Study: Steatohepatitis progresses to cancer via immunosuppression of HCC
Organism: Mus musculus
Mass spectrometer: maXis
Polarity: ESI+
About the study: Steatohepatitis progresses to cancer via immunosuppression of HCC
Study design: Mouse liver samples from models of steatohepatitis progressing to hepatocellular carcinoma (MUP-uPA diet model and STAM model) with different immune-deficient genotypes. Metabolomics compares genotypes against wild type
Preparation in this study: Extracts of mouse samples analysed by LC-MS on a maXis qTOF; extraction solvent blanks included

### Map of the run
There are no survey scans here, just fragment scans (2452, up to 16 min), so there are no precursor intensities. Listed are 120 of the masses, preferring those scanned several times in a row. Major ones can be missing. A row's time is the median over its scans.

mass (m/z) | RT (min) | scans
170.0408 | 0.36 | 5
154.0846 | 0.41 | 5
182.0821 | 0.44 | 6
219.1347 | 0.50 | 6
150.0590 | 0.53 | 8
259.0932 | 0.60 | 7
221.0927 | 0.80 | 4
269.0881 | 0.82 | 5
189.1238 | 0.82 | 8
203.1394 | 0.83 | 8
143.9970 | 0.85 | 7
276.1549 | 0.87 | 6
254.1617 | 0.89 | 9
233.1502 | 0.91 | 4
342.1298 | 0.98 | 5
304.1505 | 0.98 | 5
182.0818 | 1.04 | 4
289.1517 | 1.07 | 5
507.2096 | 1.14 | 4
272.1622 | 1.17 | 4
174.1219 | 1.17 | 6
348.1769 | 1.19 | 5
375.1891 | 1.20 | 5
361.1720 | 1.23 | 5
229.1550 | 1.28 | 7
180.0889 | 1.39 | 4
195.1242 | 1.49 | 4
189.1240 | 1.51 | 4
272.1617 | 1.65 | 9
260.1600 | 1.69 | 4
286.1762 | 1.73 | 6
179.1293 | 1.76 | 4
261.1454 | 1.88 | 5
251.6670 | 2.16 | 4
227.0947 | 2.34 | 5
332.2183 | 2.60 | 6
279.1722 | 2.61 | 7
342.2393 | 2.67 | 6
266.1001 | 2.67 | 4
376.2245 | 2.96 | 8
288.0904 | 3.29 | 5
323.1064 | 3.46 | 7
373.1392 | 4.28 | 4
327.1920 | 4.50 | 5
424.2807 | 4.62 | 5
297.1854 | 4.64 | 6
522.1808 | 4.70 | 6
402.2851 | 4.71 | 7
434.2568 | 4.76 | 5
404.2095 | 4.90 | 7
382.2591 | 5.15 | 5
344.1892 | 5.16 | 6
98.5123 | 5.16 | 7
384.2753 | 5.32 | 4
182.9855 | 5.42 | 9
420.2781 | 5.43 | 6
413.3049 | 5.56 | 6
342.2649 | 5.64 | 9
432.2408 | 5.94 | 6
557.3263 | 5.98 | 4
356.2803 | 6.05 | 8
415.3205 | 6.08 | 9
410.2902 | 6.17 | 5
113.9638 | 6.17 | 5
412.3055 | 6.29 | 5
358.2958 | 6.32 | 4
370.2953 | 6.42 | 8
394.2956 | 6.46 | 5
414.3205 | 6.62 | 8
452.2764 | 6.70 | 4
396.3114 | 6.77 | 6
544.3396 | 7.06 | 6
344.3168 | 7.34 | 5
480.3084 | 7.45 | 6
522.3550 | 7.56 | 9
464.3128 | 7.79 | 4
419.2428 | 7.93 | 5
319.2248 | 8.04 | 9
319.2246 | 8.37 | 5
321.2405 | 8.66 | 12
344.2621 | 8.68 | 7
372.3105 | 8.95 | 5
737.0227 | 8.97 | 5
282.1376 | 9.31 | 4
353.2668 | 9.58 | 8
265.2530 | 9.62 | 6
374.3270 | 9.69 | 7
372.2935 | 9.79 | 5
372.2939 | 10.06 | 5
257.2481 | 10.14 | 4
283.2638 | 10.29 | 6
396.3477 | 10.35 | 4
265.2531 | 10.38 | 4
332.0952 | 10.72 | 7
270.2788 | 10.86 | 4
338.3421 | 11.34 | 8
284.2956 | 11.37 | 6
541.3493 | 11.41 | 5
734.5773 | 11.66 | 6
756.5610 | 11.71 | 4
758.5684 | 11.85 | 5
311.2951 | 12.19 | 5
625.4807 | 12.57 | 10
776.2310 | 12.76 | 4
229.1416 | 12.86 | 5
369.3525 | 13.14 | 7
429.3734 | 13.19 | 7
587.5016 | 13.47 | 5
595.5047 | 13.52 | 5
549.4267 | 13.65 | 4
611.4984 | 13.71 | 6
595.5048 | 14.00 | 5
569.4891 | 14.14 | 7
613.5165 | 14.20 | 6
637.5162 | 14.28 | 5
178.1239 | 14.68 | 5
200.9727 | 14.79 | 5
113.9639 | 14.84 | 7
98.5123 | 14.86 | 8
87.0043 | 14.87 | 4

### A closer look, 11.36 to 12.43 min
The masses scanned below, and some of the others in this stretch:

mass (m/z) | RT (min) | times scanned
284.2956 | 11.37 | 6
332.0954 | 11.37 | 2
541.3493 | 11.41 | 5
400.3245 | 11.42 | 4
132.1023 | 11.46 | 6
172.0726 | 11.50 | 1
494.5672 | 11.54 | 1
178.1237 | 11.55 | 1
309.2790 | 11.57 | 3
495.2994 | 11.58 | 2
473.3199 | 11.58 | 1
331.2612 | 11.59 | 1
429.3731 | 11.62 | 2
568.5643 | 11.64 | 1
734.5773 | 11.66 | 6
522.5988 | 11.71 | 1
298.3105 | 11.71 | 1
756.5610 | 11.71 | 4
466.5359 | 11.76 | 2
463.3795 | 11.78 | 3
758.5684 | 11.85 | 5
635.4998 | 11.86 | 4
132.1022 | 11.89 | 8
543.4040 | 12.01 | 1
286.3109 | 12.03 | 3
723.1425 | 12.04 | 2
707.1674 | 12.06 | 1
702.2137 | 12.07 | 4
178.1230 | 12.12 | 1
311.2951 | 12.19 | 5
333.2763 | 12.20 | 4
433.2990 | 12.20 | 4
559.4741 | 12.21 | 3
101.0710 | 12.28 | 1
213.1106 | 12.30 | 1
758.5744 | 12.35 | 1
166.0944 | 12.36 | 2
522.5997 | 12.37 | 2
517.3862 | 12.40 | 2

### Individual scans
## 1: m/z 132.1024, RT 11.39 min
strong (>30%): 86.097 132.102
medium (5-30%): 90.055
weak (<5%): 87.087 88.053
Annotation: Likely formula C6H13NO2 ([M+H]+, ion C6H14NO2+). Confidence 0.88. Likely class: Carboxylic acids and derivatives.
Annotated peaks:
  m/z 132.102 precursor
  m/z 90.055 C3H8NO2+
  m/z 86.097 C5H12N+
Possible structures for C6H13NO2 [M+H]+ (probability):
  Isoleucine, CCC(C)C(N)C(=O)O 30%
  Leucine, CC(C)CC(N)C(=O)O 5%
  3-aminopentan-3-yl formate, CCC(N)(CC)OC=O 3%
  other 62%

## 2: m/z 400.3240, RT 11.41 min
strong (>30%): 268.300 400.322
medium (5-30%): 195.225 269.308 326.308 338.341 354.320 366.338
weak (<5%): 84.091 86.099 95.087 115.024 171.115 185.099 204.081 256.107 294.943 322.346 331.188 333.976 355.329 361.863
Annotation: Likely formula C23H45NO2S ([M+H]+, ion C23H46NO2S+). Confidence 0.73.
Annotated peaks:
  m/z 400.322 precursor
  m/z 366.338 C23H44NO2+
  m/z 354.320 C22H44NS+
  m/z 338.341 C22H44NO+
  m/z 326.308 C20H40NO2+
  m/z 322.346 C22H44N+
  m/z 268.300 C18H38N+
  m/z 185.099 C10H17OS+
  m/z 171.115 C13H15+
  m/z 95.087 C7H11+

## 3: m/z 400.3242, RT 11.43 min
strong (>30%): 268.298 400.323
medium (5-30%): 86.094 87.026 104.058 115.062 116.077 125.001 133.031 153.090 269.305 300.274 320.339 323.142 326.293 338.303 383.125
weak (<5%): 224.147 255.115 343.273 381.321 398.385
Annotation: Likely formula C23H45NO2S ([M+H]+, ion C23H46NO2S+). This scan alone may not settle the call. Confidence 0.74.
Annotated peaks:
  m/z 400.323 precursor
  m/z 338.303 C21H40NO2+
  m/z 300.274 C18H38NS+
  m/z 268.298 C18H38N+
  m/z 153.090 C9H13O2+
  m/z 133.031 C5H9O2S+
  m/z 87.026 C4H7S+

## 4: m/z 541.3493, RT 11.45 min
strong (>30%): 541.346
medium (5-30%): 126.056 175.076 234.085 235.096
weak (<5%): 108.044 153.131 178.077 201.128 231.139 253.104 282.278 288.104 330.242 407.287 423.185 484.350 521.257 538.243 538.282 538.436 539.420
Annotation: Fragments with one fitting formula: 126.056 C6H8NO2+.

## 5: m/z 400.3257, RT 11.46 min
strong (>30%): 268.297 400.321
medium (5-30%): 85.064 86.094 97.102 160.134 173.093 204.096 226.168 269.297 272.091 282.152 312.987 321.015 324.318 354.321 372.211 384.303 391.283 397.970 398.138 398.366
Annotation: Best ion formula, uncertain: C23H46NO2S+. This scan alone may not settle the call.

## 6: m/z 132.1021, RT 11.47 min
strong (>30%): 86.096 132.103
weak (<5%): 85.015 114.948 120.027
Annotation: Likely formula C6H13NO2 ([M+H]+, ion C6H14NO2+). Confidence 0.89. Likely class: Carboxylic acids and derivatives.
Annotated peaks:
  m/z 132.103 precursor
  m/z 86.096 C5H12N+

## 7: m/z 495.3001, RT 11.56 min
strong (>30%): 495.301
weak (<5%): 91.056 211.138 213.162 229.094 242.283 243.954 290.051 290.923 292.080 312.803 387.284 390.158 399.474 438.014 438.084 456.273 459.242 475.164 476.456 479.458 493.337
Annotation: Composition C29H45NaO3P+; not identified further. This ion alone may not settle the call.

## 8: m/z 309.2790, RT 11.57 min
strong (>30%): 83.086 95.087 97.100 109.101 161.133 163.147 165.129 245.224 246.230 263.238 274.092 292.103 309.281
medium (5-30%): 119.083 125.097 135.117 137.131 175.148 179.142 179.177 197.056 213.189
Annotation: Composition C20H37O2+; not identified further. Confidence 0.93.
Annotated peaks:
  m/z 309.281 precursor
  m/z 263.238 C18H31O+
  m/z 245.224 C18H29+
  m/z 179.142 C12H19O+
  m/z 165.129 C11H17O+
  m/z 163.147 C12H19+
  m/z 161.133 C12H17+
  m/z 137.131 C10H17+
  m/z 135.117 C10H15+
  m/z 125.097 C8H13O+
  m/z 109.101 C8H13+
  m/z 97.100 C7H13+
  m/z 95.087 C7H11+
  m/z 83.086 C6H11+

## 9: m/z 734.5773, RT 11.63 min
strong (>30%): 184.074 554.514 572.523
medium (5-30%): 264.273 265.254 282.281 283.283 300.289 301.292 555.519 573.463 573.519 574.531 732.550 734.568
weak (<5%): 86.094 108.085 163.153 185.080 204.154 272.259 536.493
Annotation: Neutral losses: C6H10O5 to 572.523, C6H12O6 to 554.514. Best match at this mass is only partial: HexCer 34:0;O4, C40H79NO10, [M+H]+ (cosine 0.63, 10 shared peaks). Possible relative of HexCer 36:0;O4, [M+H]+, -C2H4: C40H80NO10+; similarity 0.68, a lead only.

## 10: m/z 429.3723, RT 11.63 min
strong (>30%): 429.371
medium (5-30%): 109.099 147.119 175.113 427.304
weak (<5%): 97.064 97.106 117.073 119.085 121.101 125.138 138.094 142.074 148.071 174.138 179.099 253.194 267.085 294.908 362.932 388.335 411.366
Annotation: Best ion formula, uncertain: C29H49O2+.

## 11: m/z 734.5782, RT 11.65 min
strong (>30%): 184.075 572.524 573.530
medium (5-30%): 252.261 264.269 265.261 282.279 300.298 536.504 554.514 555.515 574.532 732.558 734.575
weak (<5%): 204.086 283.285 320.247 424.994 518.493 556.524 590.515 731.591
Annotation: Neutral losses: C6H10O5 to 572.524, C6H12O6 to 554.514. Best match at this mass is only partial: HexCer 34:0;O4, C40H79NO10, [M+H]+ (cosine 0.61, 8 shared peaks). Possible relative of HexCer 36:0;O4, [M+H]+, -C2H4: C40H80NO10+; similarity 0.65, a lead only.

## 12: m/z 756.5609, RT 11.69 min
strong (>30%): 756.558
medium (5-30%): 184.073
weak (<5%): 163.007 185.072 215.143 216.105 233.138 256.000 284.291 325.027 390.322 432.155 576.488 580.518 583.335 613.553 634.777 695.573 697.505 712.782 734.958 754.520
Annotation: A weak lead: PC 34:3, C42H78NO8P, [M+H]+. This scan alone may not settle the call. Confidence 0.67.
Annotated peaks:
  m/z 756.558 precursor
  m/z 390.322 C21H44NO5+
  m/z 256.000 C9H7NO6P+
  m/z 233.138 C11H21O5+
  m/z 215.143 C15H19O+
  m/z 184.073 C5H15NO4P+

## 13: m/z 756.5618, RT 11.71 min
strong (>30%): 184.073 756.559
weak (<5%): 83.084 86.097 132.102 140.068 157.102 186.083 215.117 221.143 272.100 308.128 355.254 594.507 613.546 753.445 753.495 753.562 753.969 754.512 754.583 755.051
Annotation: Likely formula C42H78NO8P ([M+H]+, ion C42H79NO8P+). This scan alone may not settle the call. Confidence 0.71.
Annotated peaks:
  m/z 756.559 precursor
  m/z 184.073 C5H15NO4P+
  m/z 86.097 C5H12N+

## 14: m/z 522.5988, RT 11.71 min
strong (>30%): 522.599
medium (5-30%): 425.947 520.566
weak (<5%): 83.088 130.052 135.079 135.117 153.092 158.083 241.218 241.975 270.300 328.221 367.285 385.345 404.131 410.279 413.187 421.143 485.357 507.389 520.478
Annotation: Best ion formula, uncertain: C36H76N+. This scan alone may not settle the call.

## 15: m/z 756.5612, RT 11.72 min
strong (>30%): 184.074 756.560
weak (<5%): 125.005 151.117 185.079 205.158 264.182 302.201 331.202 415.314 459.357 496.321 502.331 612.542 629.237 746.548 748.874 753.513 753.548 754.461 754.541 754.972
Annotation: A weak lead: PC 34:3, C42H78NO8P, [M+H]+. This scan alone may not settle the call. Confidence 0.51.
Annotated peaks:
  m/z 756.560 precursor
  m/z 496.321 C27H47NO5P+
  m/z 264.182 C12H26NO5+
  m/z 205.158 C14H21O+

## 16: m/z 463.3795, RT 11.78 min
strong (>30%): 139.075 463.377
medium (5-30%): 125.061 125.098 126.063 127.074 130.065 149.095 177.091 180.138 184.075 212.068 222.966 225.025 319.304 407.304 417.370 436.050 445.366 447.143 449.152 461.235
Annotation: Composition C29H51O4+; not identified further. This scan alone may not settle the call.

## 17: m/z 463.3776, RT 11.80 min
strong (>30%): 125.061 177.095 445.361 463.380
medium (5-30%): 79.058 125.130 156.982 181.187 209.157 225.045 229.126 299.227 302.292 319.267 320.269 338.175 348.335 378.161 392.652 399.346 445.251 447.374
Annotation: Composition C29H51O4+; not identified further. This scan alone may not settle the call. Much of the strong signal is not assigned to this ion.

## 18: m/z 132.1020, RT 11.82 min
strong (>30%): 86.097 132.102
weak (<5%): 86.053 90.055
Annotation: Likely formula C6H13NO2 ([M+H]+, ion C6H14NO2+). Confidence 0.82. Likely class: Carboxylic acids and derivatives.
Annotated peaks:
  m/z 132.102 precursor
  m/z 90.055 C3H8NO2+
  m/z 86.097 C5H12N+
Possible structures for C6H13NO2 [M+H]+ (probability):
  Isoleucine, CCC(C)C(N)C(=O)O 30%
  Leucine, CC(C)CC(N)C(=O)O 5%
  other 65%

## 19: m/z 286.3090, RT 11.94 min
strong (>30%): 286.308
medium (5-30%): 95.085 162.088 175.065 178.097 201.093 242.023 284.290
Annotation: Composition C18H40NO+; not identified further. This scan alone may not settle the call.

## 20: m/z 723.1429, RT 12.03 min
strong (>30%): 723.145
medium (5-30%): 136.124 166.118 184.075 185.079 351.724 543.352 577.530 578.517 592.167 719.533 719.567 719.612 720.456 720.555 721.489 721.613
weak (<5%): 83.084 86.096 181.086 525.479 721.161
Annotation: Fragments with one fitting formula: 86.096 C5H12N+.

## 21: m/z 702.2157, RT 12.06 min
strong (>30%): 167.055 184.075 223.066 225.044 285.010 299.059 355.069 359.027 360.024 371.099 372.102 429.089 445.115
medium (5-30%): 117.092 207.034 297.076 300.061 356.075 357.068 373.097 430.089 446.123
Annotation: Reads as siloxane background ion. Confidence 0.95.

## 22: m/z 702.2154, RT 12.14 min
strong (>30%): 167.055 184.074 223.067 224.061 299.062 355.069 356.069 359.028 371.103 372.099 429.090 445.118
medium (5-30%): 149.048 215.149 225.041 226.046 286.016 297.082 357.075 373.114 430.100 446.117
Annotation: Reads as siloxane background ion. This scan alone may not settle the call. Confidence 0.92.

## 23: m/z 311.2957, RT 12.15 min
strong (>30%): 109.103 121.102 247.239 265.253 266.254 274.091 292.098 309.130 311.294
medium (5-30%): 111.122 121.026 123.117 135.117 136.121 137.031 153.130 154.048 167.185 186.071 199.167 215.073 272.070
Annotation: Composition C20H39O2+; not identified further. This scan alone may not settle the call. Much of the strong signal is not assigned to this ion.

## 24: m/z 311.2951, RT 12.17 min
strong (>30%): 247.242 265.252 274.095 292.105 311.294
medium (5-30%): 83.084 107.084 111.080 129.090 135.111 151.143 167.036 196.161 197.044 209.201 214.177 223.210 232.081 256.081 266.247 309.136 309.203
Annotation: Best ion formula, uncertain: C20H39O2+.

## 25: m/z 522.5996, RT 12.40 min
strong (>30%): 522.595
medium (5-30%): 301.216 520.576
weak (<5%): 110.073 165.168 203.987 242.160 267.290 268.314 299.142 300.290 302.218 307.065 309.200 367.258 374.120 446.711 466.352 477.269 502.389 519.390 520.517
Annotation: Best ion formula, uncertain: C36H76N+. This scan alone may not settle the call.

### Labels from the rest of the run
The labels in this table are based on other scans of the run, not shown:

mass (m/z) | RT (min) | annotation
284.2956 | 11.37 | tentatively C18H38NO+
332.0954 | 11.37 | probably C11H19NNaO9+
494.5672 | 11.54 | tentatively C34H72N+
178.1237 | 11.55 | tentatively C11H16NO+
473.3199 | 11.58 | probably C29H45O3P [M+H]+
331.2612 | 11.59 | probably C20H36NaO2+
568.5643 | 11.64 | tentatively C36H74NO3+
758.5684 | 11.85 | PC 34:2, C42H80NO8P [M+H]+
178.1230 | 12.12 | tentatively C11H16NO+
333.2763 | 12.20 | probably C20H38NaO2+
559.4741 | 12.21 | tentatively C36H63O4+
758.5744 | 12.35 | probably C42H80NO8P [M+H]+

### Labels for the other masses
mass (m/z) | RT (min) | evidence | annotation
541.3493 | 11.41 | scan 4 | no label
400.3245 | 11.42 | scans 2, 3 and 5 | probably C23H45NO2S [M+H]+
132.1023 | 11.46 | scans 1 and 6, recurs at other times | probably C6H13NO2 [M+H]+ (perhaps background, or a peak's tail)
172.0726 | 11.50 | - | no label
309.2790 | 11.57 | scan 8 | C20H37O2+
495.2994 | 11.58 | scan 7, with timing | probably [M+Na]+ of the molecule that gives 473.3199 (C29H45O3P)
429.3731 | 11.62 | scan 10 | tentatively C29H49O2+
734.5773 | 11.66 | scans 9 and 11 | no label
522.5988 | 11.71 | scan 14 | tentatively C36H76N+
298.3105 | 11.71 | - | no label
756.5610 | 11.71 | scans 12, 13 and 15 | tentatively PC 34:3, C42H78NO8P [M+H]+
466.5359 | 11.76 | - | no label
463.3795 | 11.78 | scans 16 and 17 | probably C29H51O4+
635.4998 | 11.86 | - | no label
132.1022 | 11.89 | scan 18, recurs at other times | probably C6H13NO2 [M+H]+ (perhaps background, or a peak's tail)
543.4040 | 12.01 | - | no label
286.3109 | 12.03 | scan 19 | probably C18H40NO+
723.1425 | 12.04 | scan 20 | no label
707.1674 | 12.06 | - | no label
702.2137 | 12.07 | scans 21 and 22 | probably a siloxane background ion
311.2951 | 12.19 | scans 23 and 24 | probably C20H39O2+ (the spectrum may be mixed)
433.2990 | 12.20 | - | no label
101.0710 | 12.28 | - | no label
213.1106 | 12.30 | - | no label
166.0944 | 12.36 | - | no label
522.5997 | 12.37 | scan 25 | tentatively C36H76N+
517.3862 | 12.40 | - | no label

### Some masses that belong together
- At 11.58 min, 2 masses probably come from one molecule, C29H45O3P: 473.3199 [M+H]+ and 495.2994 [M+Na]+.